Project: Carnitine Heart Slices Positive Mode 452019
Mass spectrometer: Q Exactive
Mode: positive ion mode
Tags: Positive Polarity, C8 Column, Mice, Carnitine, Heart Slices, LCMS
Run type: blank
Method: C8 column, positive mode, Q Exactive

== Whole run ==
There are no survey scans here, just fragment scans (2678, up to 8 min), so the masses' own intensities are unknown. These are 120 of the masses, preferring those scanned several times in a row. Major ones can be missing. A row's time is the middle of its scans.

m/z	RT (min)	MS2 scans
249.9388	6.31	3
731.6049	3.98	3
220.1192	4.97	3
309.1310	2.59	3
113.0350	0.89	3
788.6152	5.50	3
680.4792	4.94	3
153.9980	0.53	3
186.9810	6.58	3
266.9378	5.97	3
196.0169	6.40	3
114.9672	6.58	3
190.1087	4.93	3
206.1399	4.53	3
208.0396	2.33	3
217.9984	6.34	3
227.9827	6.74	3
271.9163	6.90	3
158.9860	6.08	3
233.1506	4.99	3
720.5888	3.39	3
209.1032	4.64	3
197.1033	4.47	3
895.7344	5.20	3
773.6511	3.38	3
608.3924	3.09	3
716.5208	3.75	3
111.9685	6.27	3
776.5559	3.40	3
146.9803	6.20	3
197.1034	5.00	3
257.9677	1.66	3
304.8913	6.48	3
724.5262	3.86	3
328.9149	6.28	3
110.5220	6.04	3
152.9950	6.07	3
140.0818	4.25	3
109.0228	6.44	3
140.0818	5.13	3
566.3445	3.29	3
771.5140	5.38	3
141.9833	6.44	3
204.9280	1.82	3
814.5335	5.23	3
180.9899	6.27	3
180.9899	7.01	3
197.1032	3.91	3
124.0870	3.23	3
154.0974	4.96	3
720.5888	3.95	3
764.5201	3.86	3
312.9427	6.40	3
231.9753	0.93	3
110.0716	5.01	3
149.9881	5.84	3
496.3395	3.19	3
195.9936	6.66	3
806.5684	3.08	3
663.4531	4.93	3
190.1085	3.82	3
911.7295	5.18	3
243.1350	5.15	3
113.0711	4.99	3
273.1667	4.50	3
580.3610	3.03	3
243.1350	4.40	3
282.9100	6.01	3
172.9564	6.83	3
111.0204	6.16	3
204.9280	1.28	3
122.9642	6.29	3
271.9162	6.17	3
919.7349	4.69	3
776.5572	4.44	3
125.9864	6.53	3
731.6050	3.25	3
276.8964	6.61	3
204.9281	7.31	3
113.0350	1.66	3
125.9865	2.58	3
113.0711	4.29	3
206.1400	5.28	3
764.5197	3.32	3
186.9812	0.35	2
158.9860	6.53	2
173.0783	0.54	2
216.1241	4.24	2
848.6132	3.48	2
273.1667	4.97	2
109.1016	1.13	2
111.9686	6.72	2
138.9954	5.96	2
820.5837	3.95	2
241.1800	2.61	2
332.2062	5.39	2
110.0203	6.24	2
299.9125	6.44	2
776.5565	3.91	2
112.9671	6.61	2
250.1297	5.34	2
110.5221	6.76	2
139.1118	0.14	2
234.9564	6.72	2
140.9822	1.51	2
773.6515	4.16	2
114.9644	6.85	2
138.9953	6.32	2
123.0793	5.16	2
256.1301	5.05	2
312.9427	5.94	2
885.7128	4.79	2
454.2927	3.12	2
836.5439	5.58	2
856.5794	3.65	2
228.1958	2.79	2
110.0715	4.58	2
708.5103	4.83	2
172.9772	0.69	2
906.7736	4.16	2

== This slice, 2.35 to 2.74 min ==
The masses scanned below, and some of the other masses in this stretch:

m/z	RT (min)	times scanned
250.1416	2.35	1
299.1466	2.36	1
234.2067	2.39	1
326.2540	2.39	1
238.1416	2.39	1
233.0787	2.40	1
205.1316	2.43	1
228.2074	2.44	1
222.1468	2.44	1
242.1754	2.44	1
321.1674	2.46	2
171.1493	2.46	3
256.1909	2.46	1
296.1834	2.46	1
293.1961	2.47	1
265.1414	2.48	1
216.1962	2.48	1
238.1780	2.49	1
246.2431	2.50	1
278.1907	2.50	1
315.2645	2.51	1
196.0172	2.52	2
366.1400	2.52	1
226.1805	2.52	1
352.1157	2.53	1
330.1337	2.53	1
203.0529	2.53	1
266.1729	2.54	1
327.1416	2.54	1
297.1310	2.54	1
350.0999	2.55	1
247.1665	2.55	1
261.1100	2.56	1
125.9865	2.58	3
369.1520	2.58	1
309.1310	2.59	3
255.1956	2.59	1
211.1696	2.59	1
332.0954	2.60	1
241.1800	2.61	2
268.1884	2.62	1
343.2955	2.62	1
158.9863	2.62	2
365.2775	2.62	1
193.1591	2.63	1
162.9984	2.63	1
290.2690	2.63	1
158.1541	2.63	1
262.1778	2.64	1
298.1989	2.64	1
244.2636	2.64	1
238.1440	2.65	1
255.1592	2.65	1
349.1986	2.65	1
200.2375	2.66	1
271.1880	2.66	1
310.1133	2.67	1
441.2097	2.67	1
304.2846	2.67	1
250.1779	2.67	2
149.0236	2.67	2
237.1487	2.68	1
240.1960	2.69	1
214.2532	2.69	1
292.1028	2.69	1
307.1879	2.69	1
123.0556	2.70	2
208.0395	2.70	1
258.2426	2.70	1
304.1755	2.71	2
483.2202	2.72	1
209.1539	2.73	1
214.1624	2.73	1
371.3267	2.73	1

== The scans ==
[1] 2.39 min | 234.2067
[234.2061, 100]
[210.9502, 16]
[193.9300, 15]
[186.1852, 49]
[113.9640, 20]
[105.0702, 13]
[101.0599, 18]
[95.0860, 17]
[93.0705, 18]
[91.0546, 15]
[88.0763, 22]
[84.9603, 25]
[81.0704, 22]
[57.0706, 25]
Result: Composition C12H28NO3+; not identified further. This ion alone may not settle the call. (p = 0.90).
Peak assignments: m/z 57.0706 C4H9+ (loss of C8H19NO3) | m/z 81.0704 C6H9+ | m/z 88.0763 C4H10NO+ (loss of C8H18O2) | m/z 91.0546 C7H7+ | m/z 93.0705 C7H9+ | m/z 95.0860 C7H11+ | m/z 101.0599 C5H9O2+ | m/z 105.0702 C8H9+ | m/z 186.1852 C11H24NO+ (loss of CH4O2) | m/z 234.2061 C12H28NO3+ (precursor)

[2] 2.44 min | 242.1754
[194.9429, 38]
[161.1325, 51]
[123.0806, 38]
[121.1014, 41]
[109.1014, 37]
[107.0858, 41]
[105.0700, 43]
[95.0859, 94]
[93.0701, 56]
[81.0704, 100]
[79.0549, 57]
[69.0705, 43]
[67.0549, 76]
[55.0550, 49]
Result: Composition C13H24NO3+; not identified further. (p = 1.00).
Peak assignments: m/z 55.0550 C4H7+ (loss of C9H17NO3) | m/z 67.0549 C5H7+ (loss of C8H17NO3) | m/z 69.0705 C5H9+ (loss of C8H15NO3) | m/z 79.0549 C6H7+ (loss of C7H17NO3) | m/z 81.0704 C6H9+ (loss of C7H15NO3) | m/z 93.0701 C7H9+ (loss of C6H15NO3) | m/z 95.0859 C7H11+ (loss of C6H13NO3) | m/z 105.0700 C8H9+ | m/z 107.0858 C8H11+ (loss of C5H13NO3) | m/z 109.1014 C8H13+ (loss of C5H11NO3) | m/z 121.1014 C9H13+ (loss of C4H11NO3) | m/z 123.0806 C8H11O+ (loss of C5H13NO2) | m/z 161.1325 C12H17+

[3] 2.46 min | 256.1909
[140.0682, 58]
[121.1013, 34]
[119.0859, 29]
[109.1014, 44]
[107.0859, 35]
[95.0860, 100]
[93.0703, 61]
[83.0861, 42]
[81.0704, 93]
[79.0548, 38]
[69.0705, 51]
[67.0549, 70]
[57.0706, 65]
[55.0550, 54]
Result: Composition C14H26NO3+; not identified further. (p = 0.99).
Peak assignments: m/z 55.0550 C4H7+ | m/z 57.0706 C4H9+ (loss of C10H17NO3) | m/z 67.0549 C5H7+ (loss of C9H19NO3) | m/z 69.0705 C5H9+ (loss of C9H17NO3) | m/z 79.0548 C6H7+ (loss of C8H19NO3) | m/z 81.0704 C6H9+ (loss of C8H17NO3) | m/z 83.0861 C6H11+ (loss of C8H15NO3) | m/z 93.0703 C7H9+ (loss of C7H17NO3) | m/z 95.0860 C7H11+ (loss of C7H15NO3) | m/z 107.0859 C8H11+ (loss of C6H15NO3) | m/z 109.1014 C8H13+ (loss of C6H13NO3) | m/z 119.0859 C9H11+ | m/z 121.1013 C9H13+ (loss of C5H13NO3)

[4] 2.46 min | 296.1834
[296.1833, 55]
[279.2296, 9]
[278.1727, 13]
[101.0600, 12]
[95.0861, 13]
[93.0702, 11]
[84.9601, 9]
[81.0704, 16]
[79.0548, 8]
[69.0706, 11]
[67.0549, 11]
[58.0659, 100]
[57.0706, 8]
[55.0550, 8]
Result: Composition C14H27NNaO4+; not identified further. This ion alone may not settle the call. (p = 0.92).
Peak assignments: m/z 55.0550 C4H7+ | m/z 57.0706 C4H9+ | m/z 58.0659 C3H8N+ | m/z 67.0549 C5H7+ | m/z 69.0706 C5H9+ | m/z 79.0548 C6H7+ | m/z 81.0704 C6H9+ | m/z 93.0702 C7H9+ | m/z 95.0861 C7H11+ | m/z 101.0600 C5H9O2+ (loss of C9H18NNaO2) | m/z 278.1727 C14H25NNaO3+ (loss of H2O) | m/z 296.1833 C14H27NNaO4+ (precursor)

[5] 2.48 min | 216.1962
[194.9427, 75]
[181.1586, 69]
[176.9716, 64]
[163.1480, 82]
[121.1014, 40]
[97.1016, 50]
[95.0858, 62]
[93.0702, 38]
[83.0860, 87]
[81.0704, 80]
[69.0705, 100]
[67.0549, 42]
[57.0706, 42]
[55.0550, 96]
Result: Composition C12H26NO2+; not identified further. (p = 1.00).
Peak assignments: m/z 55.0550 C4H7+ (loss of C8H19NO2) | m/z 57.0706 C4H9+ (loss of C8H17NO2) | m/z 67.0549 C5H7+ | m/z 69.0705 C5H9+ (loss of C7H17NO2) | m/z 81.0704 C6H9+ | m/z 83.0860 C6H11+ (loss of C6H15NO2) | m/z 93.0702 C7H9+ | m/z 95.0858 C7H11+ | m/z 97.1016 C7H13+ (loss of C5H13NO2) | m/z 121.1014 C9H13+ | m/z 163.1480 C12H19+ (loss of 2 H2O + NH3) | m/z 181.1586 C12H21O+ (loss of H2O + NH3)

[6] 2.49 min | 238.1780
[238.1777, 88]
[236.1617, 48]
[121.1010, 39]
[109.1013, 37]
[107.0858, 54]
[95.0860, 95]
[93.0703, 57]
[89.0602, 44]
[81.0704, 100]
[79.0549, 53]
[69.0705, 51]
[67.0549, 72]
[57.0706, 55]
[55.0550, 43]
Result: Composition C12H25NNaO2+; not identified further. This ion alone may not settle the call. (p = 0.97).
Peak assignments: m/z 55.0550 C4H7+ (loss of C8H18NNaO2) | m/z 57.0706 C4H9+ (loss of C8H16NNaO2) | m/z 67.0549 C5H7+ | m/z 69.0705 C5H9+ (loss of C7H16NNaO2) | m/z 79.0549 C6H7+ | m/z 81.0704 C6H9+ | m/z 93.0703 C7H9+ | m/z 95.0860 C7H11+ | m/z 107.0858 C8H11+ | m/z 109.1013 C8H13+ | m/z 121.1010 C9H13+ | m/z 238.1777 C12H25NNaO2+ (precursor)

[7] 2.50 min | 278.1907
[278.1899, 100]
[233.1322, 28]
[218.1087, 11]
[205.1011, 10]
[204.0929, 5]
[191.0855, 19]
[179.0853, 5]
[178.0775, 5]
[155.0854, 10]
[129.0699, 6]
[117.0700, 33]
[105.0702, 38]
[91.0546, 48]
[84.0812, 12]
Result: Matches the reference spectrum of Amitriptyline. Formula C20H23N, ion [M+H]+, structure c12ccccc1C(=CCCN(C)C)c1ccccc1CC2. Belongs to Benzenoids > Dibenzocycloheptenes.
Peak assignments: m/z 84.0812 C5H10N+ (loss of C15H14) | m/z 91.0546 C7H7+ benzyl/tropylium | m/z 105.0702 C8H9+ (loss of C12H15N) | m/z 117.0700 C9H9+ (loss of C11H15N) | m/z 129.0699 C10H9+ (loss of C10H15N) | m/z 155.0854 C12H11+ (loss of C8H13N) | m/z 178.0775 C14H10+• | m/z 179.0853 C14H11+ (loss of C6H13N) | m/z 191.0855 C15H11+ (loss of C5H13N) | m/z 204.0929 C16H12+• | m/z 205.1011 C16H13+ from *C=C1c2ccccc2CCc2ccccc21 | m/z 218.1087 C17H14+• | m/z 233.1322 C18H17+ (loss of C2H7N) | m/z 278.1899 C20H24N+ (precursor)

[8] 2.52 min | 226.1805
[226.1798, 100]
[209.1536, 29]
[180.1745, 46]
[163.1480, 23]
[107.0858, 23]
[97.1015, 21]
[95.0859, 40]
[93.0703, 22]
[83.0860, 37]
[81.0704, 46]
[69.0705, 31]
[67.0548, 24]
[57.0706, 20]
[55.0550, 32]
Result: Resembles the [M+H-H2O]+ spectrum of FA 13:1;O2 (m/z 227.1642); the precursor differs by +HN -O. Ion formula C13H24NO2+. Suggests O replaced by NH (such as acid to amide). Treat the relationship as a lead only.
Peak assignments: m/z 55.0550 C4H7+ (loss of C9H17NO2) | m/z 57.0706 C4H9+ (loss of C9H15NO2) | m/z 67.0548 C5H7+ (loss of C8H17NO2) | m/z 69.0705 C5H9+ (loss of C8H15NO2) | m/z 81.0704 C6H9+ (loss of C7H15NO2) | m/z 83.0860 C6H11+ (loss of C7H13NO2) | m/z 93.0703 C7H9+ (loss of C6H15NO2) | m/z 95.0859 C7H11+ (loss of C6H13NO2) | m/z 97.1015 C7H13+ (loss of C6H11NO2) | m/z 107.0858 C8H11+ (loss of C5H13NO2) | m/z 163.1480 C12H19+ (loss of CH5NO2) | m/z 180.1745 C12H22N+ (loss of CH2O2) | m/z 226.1798 C13H24NO2+ (precursor)

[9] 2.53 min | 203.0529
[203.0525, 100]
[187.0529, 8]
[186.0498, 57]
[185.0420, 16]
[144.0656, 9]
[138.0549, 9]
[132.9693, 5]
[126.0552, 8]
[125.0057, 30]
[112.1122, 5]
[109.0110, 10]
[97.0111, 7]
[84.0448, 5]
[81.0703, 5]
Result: Best structure, with high confidence: Diphenylsulfoxide, [O-][S+](c1ccccc1)c1ccccc1 (C12H10OS, [M+H]+). (p = 0.94).
Peak assignments: m/z 97.0111 C5H5S+ (loss of C7H6O) | m/z 109.0110 C6H5S+ (loss of C6H6O) | m/z 125.0057 C6H5OS+ from *[S+]([O-])c1ccccc1 | m/z 185.0420 C12H9S+ (loss of H2O) | m/z 186.0498 C12H10S+• | m/z 203.0525 C12H11OS+ (precursor)
Possible structures for C12H10OS [M+H]+ (probability): Diphenylsulfoxide, [O-][S+](c1ccccc1)c1ccccc1 (94%) | none of these (6%)

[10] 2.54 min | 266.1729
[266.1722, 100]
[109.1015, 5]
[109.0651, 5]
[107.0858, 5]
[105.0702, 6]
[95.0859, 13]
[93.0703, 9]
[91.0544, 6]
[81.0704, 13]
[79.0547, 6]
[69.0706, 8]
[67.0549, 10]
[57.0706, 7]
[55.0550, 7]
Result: Composition C13H25NNaO3+; not identified further. This ion alone may not settle the call. (p = 0.96).
Peak assignments: m/z 55.0550 C4H7+ | m/z 57.0706 C4H9+ | m/z 67.0549 C5H7+ (loss of C8H18NNaO3) | m/z 69.0706 C5H9+ (loss of C8H16NNaO3) | m/z 79.0547 C6H7+ | m/z 81.0704 C6H9+ (loss of C7H16NNaO3) | m/z 91.0544 C7H7+ | m/z 93.0703 C7H9+ | m/z 95.0859 C7H11+ (loss of C6H14NNaO3) | m/z 105.0702 C8H9+ | m/z 107.0858 C8H11+ | m/z 109.0651 C7H9O+ | m/z 109.1015 C8H13+ (loss of C5H12NNaO3) | m/z 266.1722 C13H25NNaO3+ (precursor)

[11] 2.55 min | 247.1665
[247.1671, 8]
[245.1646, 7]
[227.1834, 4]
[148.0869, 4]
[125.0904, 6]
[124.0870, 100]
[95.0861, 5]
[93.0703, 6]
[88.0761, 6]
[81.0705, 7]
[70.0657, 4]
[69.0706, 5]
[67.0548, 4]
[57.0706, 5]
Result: Tentative composition C12H19N6+. (p = 0.89).
Peak assignments: m/z 57.0706 C4H9+ (loss of C8H10N6) | m/z 67.0548 C5H7+ (loss of C7H12N6) | m/z 69.0706 C5H9+ (loss of C7H10N6) | m/z 81.0705 C6H9+ (loss of C6H10N6) | m/z 93.0703 C7H9+ (loss of C5H10N6) | m/z 95.0861 C7H11+ (loss of C5H8N6) | m/z 124.0870 C6H10N3+ (loss of C6H9N3) | m/z 148.0869 C8H10N3+ (loss of C4H9N3) | m/z 247.1671 C12H19N6+ (precursor)

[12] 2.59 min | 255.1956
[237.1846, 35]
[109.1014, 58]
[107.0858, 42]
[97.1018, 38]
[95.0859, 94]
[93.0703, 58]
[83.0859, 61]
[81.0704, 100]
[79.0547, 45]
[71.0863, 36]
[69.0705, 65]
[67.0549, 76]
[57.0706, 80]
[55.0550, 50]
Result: Composition C15H27O3+; not identified further. (p = 0.99).
Peak assignments: m/z 55.0550 C4H7+ | m/z 57.0706 C4H9+ (loss of C11H18O3) | m/z 67.0549 C5H7+ (loss of C10H20O3) | m/z 69.0705 C5H9+ (loss of C10H18O3) | m/z 71.0863 C5H11+ (loss of C10H16O3) | m/z 79.0547 C6H7+ (loss of C9H20O3) | m/z 81.0704 C6H9+ (loss of C9H18O3) | m/z 83.0859 C6H11+ (loss of C9H16O3) | m/z 93.0703 C7H9+ (loss of C8H18O3) | m/z 95.0859 C7H11+ (loss of C8H16O3) | m/z 97.1018 C7H13+ (loss of C8H14O3) | m/z 107.0858 C8H11+ (loss of C7H16O3) | m/z 109.1014 C8H13+ (loss of C7H14O3) | m/z 237.1846 C15H25O2+ (loss of H2O)

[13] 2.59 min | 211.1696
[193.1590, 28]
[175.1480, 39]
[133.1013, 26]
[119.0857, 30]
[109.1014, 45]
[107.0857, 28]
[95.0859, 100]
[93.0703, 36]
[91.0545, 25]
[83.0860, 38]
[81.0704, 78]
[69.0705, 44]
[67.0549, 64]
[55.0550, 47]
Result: Likely the lipid FA 13:1;O (C13H24O3, [M+H-H2O]+). (p = 0.73).
Peak assignments: m/z 55.0550 C4H7+ (loss of C9H16O2) | m/z 67.0549 C5H7+ (loss of C8H16O2) | m/z 69.0705 C5H9+ (loss of C8H14O2) | m/z 81.0704 C6H9+ (loss of C7H14O2) | m/z 83.0860 C6H11+ (loss of C7H12O2) | m/z 91.0545 C7H7+ | m/z 93.0703 C7H9+ (loss of C6H14O2) | m/z 95.0859 C7H11+ (loss of C6H12O2) | m/z 107.0857 C8H11+ (loss of C5H12O2) | m/z 109.1014 C8H13+ (loss of C5H10O2) | m/z 133.1013 C10H13+ | m/z 175.1480 C13H19+ (loss of 2 H2O) | m/z 193.1590 C13H21O+ (loss of H2O)

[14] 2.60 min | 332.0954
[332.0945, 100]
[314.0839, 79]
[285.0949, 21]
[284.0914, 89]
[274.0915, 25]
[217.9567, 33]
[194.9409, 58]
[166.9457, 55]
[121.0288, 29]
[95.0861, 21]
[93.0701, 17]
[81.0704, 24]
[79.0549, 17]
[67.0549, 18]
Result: Composition C11H19NNaO9+; not identified further. This ion alone may not settle the call.

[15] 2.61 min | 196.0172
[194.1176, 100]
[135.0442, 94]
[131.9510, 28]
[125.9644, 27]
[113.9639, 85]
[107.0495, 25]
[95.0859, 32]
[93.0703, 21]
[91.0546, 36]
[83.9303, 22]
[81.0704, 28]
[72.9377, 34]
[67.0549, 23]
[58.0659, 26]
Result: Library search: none. Formula: undetermined. Small ions: 107.0495 C7H7O+, 91.0546 C7H7+.

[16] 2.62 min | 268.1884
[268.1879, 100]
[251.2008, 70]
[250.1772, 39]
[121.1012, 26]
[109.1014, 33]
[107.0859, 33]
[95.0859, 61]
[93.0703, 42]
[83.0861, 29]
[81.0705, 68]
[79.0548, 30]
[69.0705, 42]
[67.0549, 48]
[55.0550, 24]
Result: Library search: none. Formula: undetermined. Small ions: 83.0861 C6H11+, 69.0705 C5H9+, 67.0549 C5H7+, 55.0550 C4H7+.

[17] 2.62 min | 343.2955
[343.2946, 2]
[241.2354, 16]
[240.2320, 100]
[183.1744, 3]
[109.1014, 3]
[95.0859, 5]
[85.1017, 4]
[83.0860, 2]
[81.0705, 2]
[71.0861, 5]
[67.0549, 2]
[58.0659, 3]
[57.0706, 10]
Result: [M+H]+, C19H38N2O3, CCCCCCCCCCCC(=O)NCCC[N+](C)(C)CC(=O)[O-], Lauramidopropyl betaine [level 2] Chain isomers are possible. Class: Carboxylic acids and derivatives.
Peak assignments: m/z 57.0706 C4H9+ | m/z 58.0659 C3H8N+ | m/z 67.0549 C5H7+ | m/z 71.0861 C5H11+ | m/z 81.0705 C6H9+ | m/z 83.0860 C6H11+ | m/z 85.1017 C6H13+ | m/z 95.0859 C7H11+ | m/z 109.1014 C8H13+ | m/z 183.1744 C12H23O+ (loss of C7H16N2O2) | m/z 240.2320 C15H30NO+ (loss of C4H9NO2) | m/z 343.2946 C19H39N2O3+ (precursor)

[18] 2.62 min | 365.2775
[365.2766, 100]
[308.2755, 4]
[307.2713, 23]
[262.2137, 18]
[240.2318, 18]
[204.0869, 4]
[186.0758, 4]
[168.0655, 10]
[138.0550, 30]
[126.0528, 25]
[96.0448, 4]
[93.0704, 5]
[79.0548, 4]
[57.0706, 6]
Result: Appears at about the same time as scan 17, and together they fit one molecule, C19H38N2O3, as [M+H]+ there and [M+Na]+ here. Lauramidopropyl betaine, CCCCCCCCCCCC(=O)NCCC[N+](C)(C)CC(=O)[O-] or a close isomer (C19H38N2O3, [M+Na]+). (p = 0.91).
Peak assignments: m/z 57.0706 C4H9+ | m/z 79.0548 C6H7+ | m/z 93.0704 C7H9+ | m/z 96.0448 C5H6NO+ | m/z 126.0528 C4H9NNaO2+ | m/z 138.0550 C7H8NO2+ | m/z 240.2318 C15H30NO+ (loss of C4H8NNaO2) | m/z 262.2137 C15H29NNaO+ (loss of C4H9NO2) | m/z 307.2713 C17H36N2NaO+ (loss of C2H2O2) | m/z 365.2766 C19H38N2NaO3+ (precursor)

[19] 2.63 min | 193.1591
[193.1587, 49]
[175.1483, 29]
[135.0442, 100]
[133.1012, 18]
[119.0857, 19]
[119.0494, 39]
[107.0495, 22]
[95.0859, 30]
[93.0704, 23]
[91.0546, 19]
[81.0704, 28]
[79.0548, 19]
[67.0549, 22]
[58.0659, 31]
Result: Elutes with scan 13, and the two masses fit one molecule, C13H24O3, as [M+H-H2O]+ there and [M+H-2H2O]+ here. That would make the ion C13H21O+.
Peak assignments: m/z 67.0549 C5H7+ (loss of C8H14O) | m/z 79.0548 C6H7+ (loss of C7H14O) | m/z 81.0704 C6H9+ (loss of C7H12O) | m/z 91.0546 C7H7+ (loss of C6H14O) | m/z 93.0704 C7H9+ (loss of C6H12O) | m/z 95.0859 C7H11+ (loss of C6H10O) | m/z 107.0495 C7H7O+ (loss of C6H14) | m/z 119.0857 C9H11+ (loss of C4H10O) | m/z 133.1012 C10H13+ (loss of C3H8O) | m/z 175.1483 C13H19+ (loss of H2O) | m/z 193.1587 C13H21O+ (precursor)

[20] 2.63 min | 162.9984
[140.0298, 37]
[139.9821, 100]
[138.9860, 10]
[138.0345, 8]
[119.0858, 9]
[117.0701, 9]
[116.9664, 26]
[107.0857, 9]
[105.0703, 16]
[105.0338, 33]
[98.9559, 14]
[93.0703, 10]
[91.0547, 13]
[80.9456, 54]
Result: Reads as inorganic or metal-containing ion. This scan alone may not settle the call. (p = 0.78)

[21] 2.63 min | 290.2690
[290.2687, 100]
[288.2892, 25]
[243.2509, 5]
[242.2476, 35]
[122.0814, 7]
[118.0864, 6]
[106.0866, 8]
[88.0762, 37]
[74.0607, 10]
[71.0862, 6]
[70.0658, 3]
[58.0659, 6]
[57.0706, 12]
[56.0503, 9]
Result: Ion C16H36NO3+, likely [M+H]+ of C16H35NO3; structure open. (p = 0.86). Likely class: Organonitrogen compounds.
Peak assignments: m/z 56.0503 C3H6N+ | m/z 57.0706 C4H9+ | m/z 58.0659 C3H8N+ | m/z 70.0658 C4H8N+ | m/z 71.0862 C5H11+ | m/z 74.0607 C3H8NO+ | m/z 88.0762 C4H10NO+ | m/z 106.0866 C4H12NO2+ (loss of C12H24O) | m/z 118.0864 C5H12NO2+ (loss of C11H24O) | m/z 122.0814 C4H12NO3+ (loss of C12H24) | m/z 242.2476 C15H32NO+ (loss of CH4O2) | m/z 290.2687 C16H36NO3+ (precursor)
Possible structures for C16H35NO3 [M+H]+ (probability): N,N-bis(2-hydroxyethyl)dodecan-1-amine oxide, CCCCCCCCCCCC[N+]([O-])(CCO)CCO (49%) | none of these (51%)

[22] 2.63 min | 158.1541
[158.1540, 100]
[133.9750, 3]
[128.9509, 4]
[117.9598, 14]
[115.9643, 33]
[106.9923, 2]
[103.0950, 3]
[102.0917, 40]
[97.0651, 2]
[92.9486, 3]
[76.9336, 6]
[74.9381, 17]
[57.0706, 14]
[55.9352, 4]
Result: Composition C9H20NO+; not identified further. This scan alone may not settle the call.

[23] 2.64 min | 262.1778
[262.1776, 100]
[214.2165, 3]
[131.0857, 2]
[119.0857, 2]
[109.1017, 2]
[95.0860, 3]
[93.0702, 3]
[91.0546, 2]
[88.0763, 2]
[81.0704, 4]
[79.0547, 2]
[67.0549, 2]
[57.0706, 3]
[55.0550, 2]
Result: Composition C14H25NNaO2+; not identified further. This ion alone may not settle the call. (p = 0.94).
Peak assignments: m/z 55.0550 C4H7+ | m/z 57.0706 C4H9+ | m/z 67.0549 C5H7+ (loss of C9H18NNaO2) | m/z 79.0547 C6H7+ (loss of C8H18NNaO2) | m/z 81.0704 C6H9+ (loss of C8H16NNaO2) | m/z 88.0763 C4H10NO+ (loss of C10H15NaO) | m/z 91.0546 C7H7+ | m/z 93.0702 C7H9+ (loss of C7H16NNaO2) | m/z 95.0860 C7H11+ (loss of C7H14NNaO2) | m/z 109.1017 C8H13+ (loss of C6H12NNaO2) | m/z 119.0857 C9H11+ | m/z 131.0857 C10H11+ | m/z 262.1776 C14H25NNaO2+ (precursor)

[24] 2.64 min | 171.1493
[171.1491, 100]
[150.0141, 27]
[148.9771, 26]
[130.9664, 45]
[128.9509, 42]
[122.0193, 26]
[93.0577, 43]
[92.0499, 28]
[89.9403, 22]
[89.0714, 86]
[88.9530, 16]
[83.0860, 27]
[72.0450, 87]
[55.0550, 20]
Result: Ion C9H19N2O+, likely [M+H]+ of C9H18N2O; structure open. (p = 0.88).
Peak assignments: m/z 55.0550 C4H7+ (loss of C5H12N2O) | m/z 72.0450 C3H6NO+ (loss of C6H13N) | m/z 83.0860 C6H11+ (loss of C3H8N2O) | m/z 89.0714 C3H9N2O+ (loss of C6H10) | m/z 92.0499 C6H6N+ | m/z 93.0577 C6H7N+• | m/z 171.1491 C9H19N2O+ (precursor)

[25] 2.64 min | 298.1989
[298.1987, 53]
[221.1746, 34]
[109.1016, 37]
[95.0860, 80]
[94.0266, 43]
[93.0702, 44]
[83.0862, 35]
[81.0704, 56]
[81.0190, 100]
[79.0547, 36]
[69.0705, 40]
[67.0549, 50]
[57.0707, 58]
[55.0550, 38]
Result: Composition C14H29NNaO4+; not identified further. This ion alone may not settle the call. (p = 0.92).
Peak assignments: m/z 55.0550 C4H7+ | m/z 57.0707 C4H9+ | m/z 67.0549 C5H7+ | m/z 69.0705 C5H9+ | m/z 79.0547 C6H7+ | m/z 81.0704 C6H9+ | m/z 83.0862 C6H11+ | m/z 93.0702 C7H9+ | m/z 94.0266 C3H5NNaO+ | m/z 95.0860 C7H11+ | m/z 109.1016 C8H13+ | m/z 221.1746 C11H25O4+ (loss of C3H4NNa) | m/z 298.1987 C14H29NNaO4+ (precursor)

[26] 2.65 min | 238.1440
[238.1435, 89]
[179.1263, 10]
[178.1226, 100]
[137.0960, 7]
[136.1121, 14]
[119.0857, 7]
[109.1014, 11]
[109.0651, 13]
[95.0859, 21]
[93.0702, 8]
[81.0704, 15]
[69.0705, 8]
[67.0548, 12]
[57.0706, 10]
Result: Tentative composition C13H20NO3+. (p = 0.73).
Peak assignments: m/z 57.0706 C4H9+ (loss of C9H11NO3) | m/z 67.0548 C5H7+ (loss of C8H13NO3) | m/z 69.0705 C5H9+ (loss of C8H11NO3) | m/z 81.0704 C6H9+ (loss of C7H11NO3) | m/z 93.0702 C7H9+ (loss of C6H11NO3) | m/z 95.0859 C7H11+ (loss of C6H9NO3) | m/z 109.0651 C7H9O+ (loss of C6H11NO2) | m/z 109.1014 C8H13+ (loss of C5H7NO3) | m/z 119.0857 C9H11+ (loss of C4H9NO3) | m/z 136.1121 C9H14N+ (loss of C4H6O3) | m/z 137.0960 C9H13O+ (loss of C4H7NO2) | m/z 178.1226 C11H16NO+ (loss of C2H4O2) | m/z 238.1435 C13H20NO3+ (precursor)

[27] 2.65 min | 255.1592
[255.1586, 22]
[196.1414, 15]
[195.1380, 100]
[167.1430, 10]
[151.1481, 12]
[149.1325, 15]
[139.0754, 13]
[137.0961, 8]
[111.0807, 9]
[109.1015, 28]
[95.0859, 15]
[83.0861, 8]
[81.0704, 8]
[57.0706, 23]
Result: Composition C14H23O4+; not identified further. (p = 0.99).
Peak assignments: m/z 57.0706 C4H9+ (loss of C10H14O4) | m/z 81.0704 C6H9+ (loss of C8H14O4) | m/z 83.0861 C6H11+ (loss of C8H12O4) | m/z 95.0859 C7H11+ (loss of C7H12O4) | m/z 109.1015 C8H13+ (loss of C6H10O4) | m/z 111.0807 C7H11O+ (loss of C7H12O3) | m/z 137.0961 C9H13O+ (loss of C5H10O3) | m/z 139.0754 C8H11O2+ (loss of C6H12O2) | m/z 149.1325 C11H17+ (loss of C3H6O4) | m/z 151.1481 C11H19+ (loss of C3H4O4) | m/z 167.1430 C11H19O+ (loss of C3H4O3) | m/z 195.1380 C12H19O2+ (loss of C2H4O2) | m/z 255.1586 C14H23O4+ (precursor)

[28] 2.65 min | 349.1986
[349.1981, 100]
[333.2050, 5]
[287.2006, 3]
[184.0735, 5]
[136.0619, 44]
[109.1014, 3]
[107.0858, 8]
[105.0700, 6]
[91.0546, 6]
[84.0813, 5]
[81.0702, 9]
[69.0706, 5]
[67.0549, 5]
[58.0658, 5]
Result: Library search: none. Formula: undetermined. Small ions: 109.1014 C8H13+, 107.0858 C8H11+, 105.0700 C8H9+, 91.0546 C7H7+, 84.0813 C5H10N+, 81.0702 C6H9+, 69.0706 C5H9+, 67.0549 C5H7+, 58.0658 C3H8N+.

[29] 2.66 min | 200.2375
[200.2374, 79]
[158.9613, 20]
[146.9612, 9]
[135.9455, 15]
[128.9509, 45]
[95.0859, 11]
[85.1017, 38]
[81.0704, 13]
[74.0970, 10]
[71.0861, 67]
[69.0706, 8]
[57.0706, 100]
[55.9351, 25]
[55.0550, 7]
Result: Composition C13H30N+; not identified further. (p = 1.00). Likely class: Organonitrogen compounds.
Peak assignments: m/z 55.0550 C4H7+ | m/z 57.0706 C4H9+ (loss of C9H21N) | m/z 69.0706 C5H9+ | m/z 71.0861 C5H11+ (loss of C8H19N) | m/z 74.0970 C4H12N+ (loss of C9H18) | m/z 85.1017 C6H13+ (loss of C7H17N) | m/z 200.2374 C13H30N+ (precursor)

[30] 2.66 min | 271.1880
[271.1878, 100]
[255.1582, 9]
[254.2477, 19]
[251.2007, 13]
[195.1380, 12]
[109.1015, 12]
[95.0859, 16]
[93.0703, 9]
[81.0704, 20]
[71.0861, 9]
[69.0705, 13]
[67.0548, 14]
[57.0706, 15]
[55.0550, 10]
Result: Ion C13H28NaO4+, likely [M+Na]+ of C13H28O4; structure open. (p = 0.83). Likely class: Organooxygen compounds. This ion alone may not settle the call.
Peak assignments: m/z 55.0550 C4H7+ | m/z 57.0706 C4H9+ | m/z 67.0548 C5H7+ | m/z 69.0705 C5H9+ | m/z 71.0861 C5H11+ | m/z 81.0704 C6H9+ | m/z 93.0703 C7H9+ | m/z 95.0859 C7H11+ | m/z 109.1015 C8H13+ | m/z 255.1582 C12H24NaO4+ (loss of CH4) | m/z 271.1878 C13H28NaO4+ (precursor)

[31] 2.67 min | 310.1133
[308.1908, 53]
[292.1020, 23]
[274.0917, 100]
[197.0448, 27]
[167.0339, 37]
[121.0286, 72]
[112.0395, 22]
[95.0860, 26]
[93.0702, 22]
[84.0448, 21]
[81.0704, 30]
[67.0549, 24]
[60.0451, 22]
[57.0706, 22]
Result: [M+H]+ of C11H19NO9; a weak lead is N-acetylneuraminate, CC(=O)NC1C(O)CC(O)(C(=O)O)OC1C(O)C(O)CO or something close to it. (p = 0.59).
Peak assignments: m/z 57.0706 C4H9+ | m/z 60.0451 C2H6NO+ | m/z 67.0549 C5H7+ | m/z 81.0704 C6H9+ | m/z 84.0448 C4H6NO+ | m/z 93.0702 C7H9+ | m/z 95.0860 C7H11+ | m/z 112.0395 C5H6NO2+ (loss of C6H14O7) | m/z 121.0286 C7H5O2+ | m/z 167.0339 C8H7O4+ | m/z 197.0448 C9H9O5+ | m/z 274.0917 C11H16NO7+ (loss of 2 H2O)
Possible structures for C11H19NO9 [M+H]+ (probability): N-acetylneuraminate, CC(=O)NC1C(O)CC(O)(C(=O)O)OC1C(O)C(O)CO (28%) | Aceneuramic acid, CC(=O)NC(C(O)CC(=O)C(=O)O)C(O)C(O)C(O)CO (21%) | CC(=O)NC(C(O)C(O)CO)C1OC(O)(C(=O)O)CC1O (8%) | CC(=O)NC1C(O)CC2(OC1C(O)C(O)CO)OC2(O)O (6%) | CC(=O)NC1C(O)CC(O)(OC=O)OC1C(O)C(O)CO (3%) | none of these (34%)

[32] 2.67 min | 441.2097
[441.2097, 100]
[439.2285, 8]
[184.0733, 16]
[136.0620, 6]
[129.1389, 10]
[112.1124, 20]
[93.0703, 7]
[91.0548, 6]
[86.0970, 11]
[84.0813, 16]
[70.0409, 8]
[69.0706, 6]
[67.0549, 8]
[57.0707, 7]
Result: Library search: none. Formula: undetermined. Small ions: 129.1389 C7H17N2+, 112.1124 C7H14N+, 93.0703 C7H9+, 91.0548 C7H7+, 86.0970 C5H12N+, 84.0813 C5H10N+, 69.0706 C5H9+, 67.0549 C5H7+, 57.0707 C4H9+.

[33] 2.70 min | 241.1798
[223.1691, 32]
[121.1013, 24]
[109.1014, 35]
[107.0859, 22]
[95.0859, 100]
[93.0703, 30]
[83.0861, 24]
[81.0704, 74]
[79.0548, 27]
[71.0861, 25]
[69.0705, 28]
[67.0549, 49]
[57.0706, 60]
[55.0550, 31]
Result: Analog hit: 8-hydroxy-8-(3-octyloxiran-2-yl)octanoic acid | CCCCCCCCC1OC1C(O)CCCCCCC(=O)O | [M+H-H2O]+ | delta -56.0626 | -C4H8. That gives C14H25O3+. The scaffold is a hypothesis.
Peak assignments: m/z 55.0550 C4H7+ (loss of C10H18O3) | m/z 57.0706 C4H9+ (loss of C10H16O3) | m/z 67.0549 C5H7+ (loss of C9H18O3) | m/z 69.0705 C5H9+ (loss of C9H16O3) | m/z 71.0861 C5H11+ (loss of C9H14O3) | m/z 79.0548 C6H7+ (loss of C8H18O3) | m/z 81.0704 C6H9+ (loss of C8H16O3) | m/z 83.0861 C6H11+ (loss of C8H14O3) | m/z 93.0703 C7H9+ (loss of C7H16O3) | m/z 95.0859 C7H11+ (loss of C7H14O3) | m/z 107.0859 C8H11+ (loss of C6H14O3) | m/z 109.1014 C8H13+ (loss of C6H12O3) | m/z 121.1013 C9H13+ (loss of C5H12O3) | m/z 223.1691 C14H23O2+ (loss of H2O)

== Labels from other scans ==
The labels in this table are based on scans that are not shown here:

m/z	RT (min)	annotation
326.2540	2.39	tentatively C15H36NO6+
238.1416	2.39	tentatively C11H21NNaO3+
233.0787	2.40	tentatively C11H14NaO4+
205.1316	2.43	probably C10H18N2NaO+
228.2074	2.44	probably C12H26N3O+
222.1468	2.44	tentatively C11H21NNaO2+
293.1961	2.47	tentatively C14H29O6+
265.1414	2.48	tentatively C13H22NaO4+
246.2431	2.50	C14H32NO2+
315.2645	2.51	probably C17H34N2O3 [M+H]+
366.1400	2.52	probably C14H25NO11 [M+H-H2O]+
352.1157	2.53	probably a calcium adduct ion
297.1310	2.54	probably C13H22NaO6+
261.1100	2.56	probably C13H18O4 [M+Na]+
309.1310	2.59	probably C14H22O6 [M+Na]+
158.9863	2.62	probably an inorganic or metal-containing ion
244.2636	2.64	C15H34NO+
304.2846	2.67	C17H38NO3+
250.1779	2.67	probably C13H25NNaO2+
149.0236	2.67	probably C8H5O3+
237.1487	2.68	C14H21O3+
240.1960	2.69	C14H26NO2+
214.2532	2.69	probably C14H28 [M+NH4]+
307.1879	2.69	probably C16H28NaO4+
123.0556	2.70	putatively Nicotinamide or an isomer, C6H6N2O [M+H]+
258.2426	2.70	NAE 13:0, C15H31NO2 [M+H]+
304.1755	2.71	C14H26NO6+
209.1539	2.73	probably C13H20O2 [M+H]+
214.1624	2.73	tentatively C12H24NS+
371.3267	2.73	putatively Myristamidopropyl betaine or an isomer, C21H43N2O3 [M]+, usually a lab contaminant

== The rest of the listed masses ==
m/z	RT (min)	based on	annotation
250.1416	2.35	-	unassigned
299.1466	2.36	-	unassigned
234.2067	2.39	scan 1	probably C12H28NO3+
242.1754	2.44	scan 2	C13H24NO3+
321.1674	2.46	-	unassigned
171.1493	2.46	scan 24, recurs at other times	probably C9H18N2O [M+H]+ (perhaps background, or a peak's tail)
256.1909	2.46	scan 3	C14H26NO3+
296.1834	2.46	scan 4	probably C14H27NNaO4+
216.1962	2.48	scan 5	C12H26NO2+
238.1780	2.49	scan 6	probably C12H25NNaO2+
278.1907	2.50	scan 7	putatively Amitriptyline, C20H23N [M+H]+
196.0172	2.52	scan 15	unassigned
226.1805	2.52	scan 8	C13H24NO2+
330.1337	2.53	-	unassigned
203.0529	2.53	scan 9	Diphenylsulfoxide, C12H10OS [M+H]+, usually a lab contaminant
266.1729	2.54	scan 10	probably C13H25NNaO3+
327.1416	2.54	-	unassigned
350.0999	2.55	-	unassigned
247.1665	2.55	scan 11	tentatively C12H19N6+
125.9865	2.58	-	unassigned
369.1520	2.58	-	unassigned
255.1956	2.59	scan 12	C15H27O3+
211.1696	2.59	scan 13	likely FA 13:1;O, C13H24O3 [M+H-H2O]+
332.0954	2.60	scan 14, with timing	probably [M+Na]+ of the molecule that gives 310.1133 (tentatively N-acetylneuraminate or an isomer)
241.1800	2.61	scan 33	C14H25O3+
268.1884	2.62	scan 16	unassigned
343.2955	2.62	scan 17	putatively Lauramidopropyl betaine or an isomer, C19H38N2O3 [M+H]+, usually a lab contaminant
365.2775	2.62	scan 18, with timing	probably [M+Na]+ of the molecule that gives 343.2955 (putatively Lauramidopropyl betaine or an isomer), usually a lab contaminant
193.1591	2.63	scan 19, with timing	probably [M+H-2H2O]+ of the molecule that gives 211.1696 (likely FA 13:1;O)
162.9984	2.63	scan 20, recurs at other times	probably an inorganic or metal-containing ion (perhaps background, or a peak's tail)
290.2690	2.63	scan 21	probably C16H35NO3 [M+H]+
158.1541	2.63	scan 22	probably C9H20NO+
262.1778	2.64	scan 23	probably C14H25NNaO2+
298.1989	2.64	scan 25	probably C14H29NNaO4+
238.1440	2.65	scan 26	tentatively C13H20NO3+
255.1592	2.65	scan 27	C14H23O4+
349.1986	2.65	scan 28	unassigned
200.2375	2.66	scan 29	C13H30N+
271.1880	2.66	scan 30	probably C13H28O4 [M+Na]+
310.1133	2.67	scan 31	tentatively N-acetylneuraminate or an isomer, C11H19NO9 [M+H]+
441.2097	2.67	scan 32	unassigned
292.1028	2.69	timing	probably [M+H-H2O]+ of the molecule that gives 310.1133 (tentatively N-acetylneuraminate or an isomer)
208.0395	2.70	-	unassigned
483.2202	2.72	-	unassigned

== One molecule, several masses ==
- At 2.59 min, 2 masses probably come from one molecule, likely FA 13:1;O (C13H24O3): 211.1696 [M+H-H2O]+ and 193.1591 [M+H-2H2O]+.
- At 2.62 min, 2 masses probably come from one molecule, putatively Lauramidopropyl betaine or an isomer (C19H38N2O3), usually a lab contaminant: 343.2955 [M+H]+ and 365.2775 [M+Na]+.
- At 2.67 min, 3 masses probably come from one molecule, tentatively N-acetylneuraminate or an isomer (C11H19NO9): 310.1133 [M+H]+, 332.0954 [M+Na]+ and 292.1028 [M+H-H2O]+.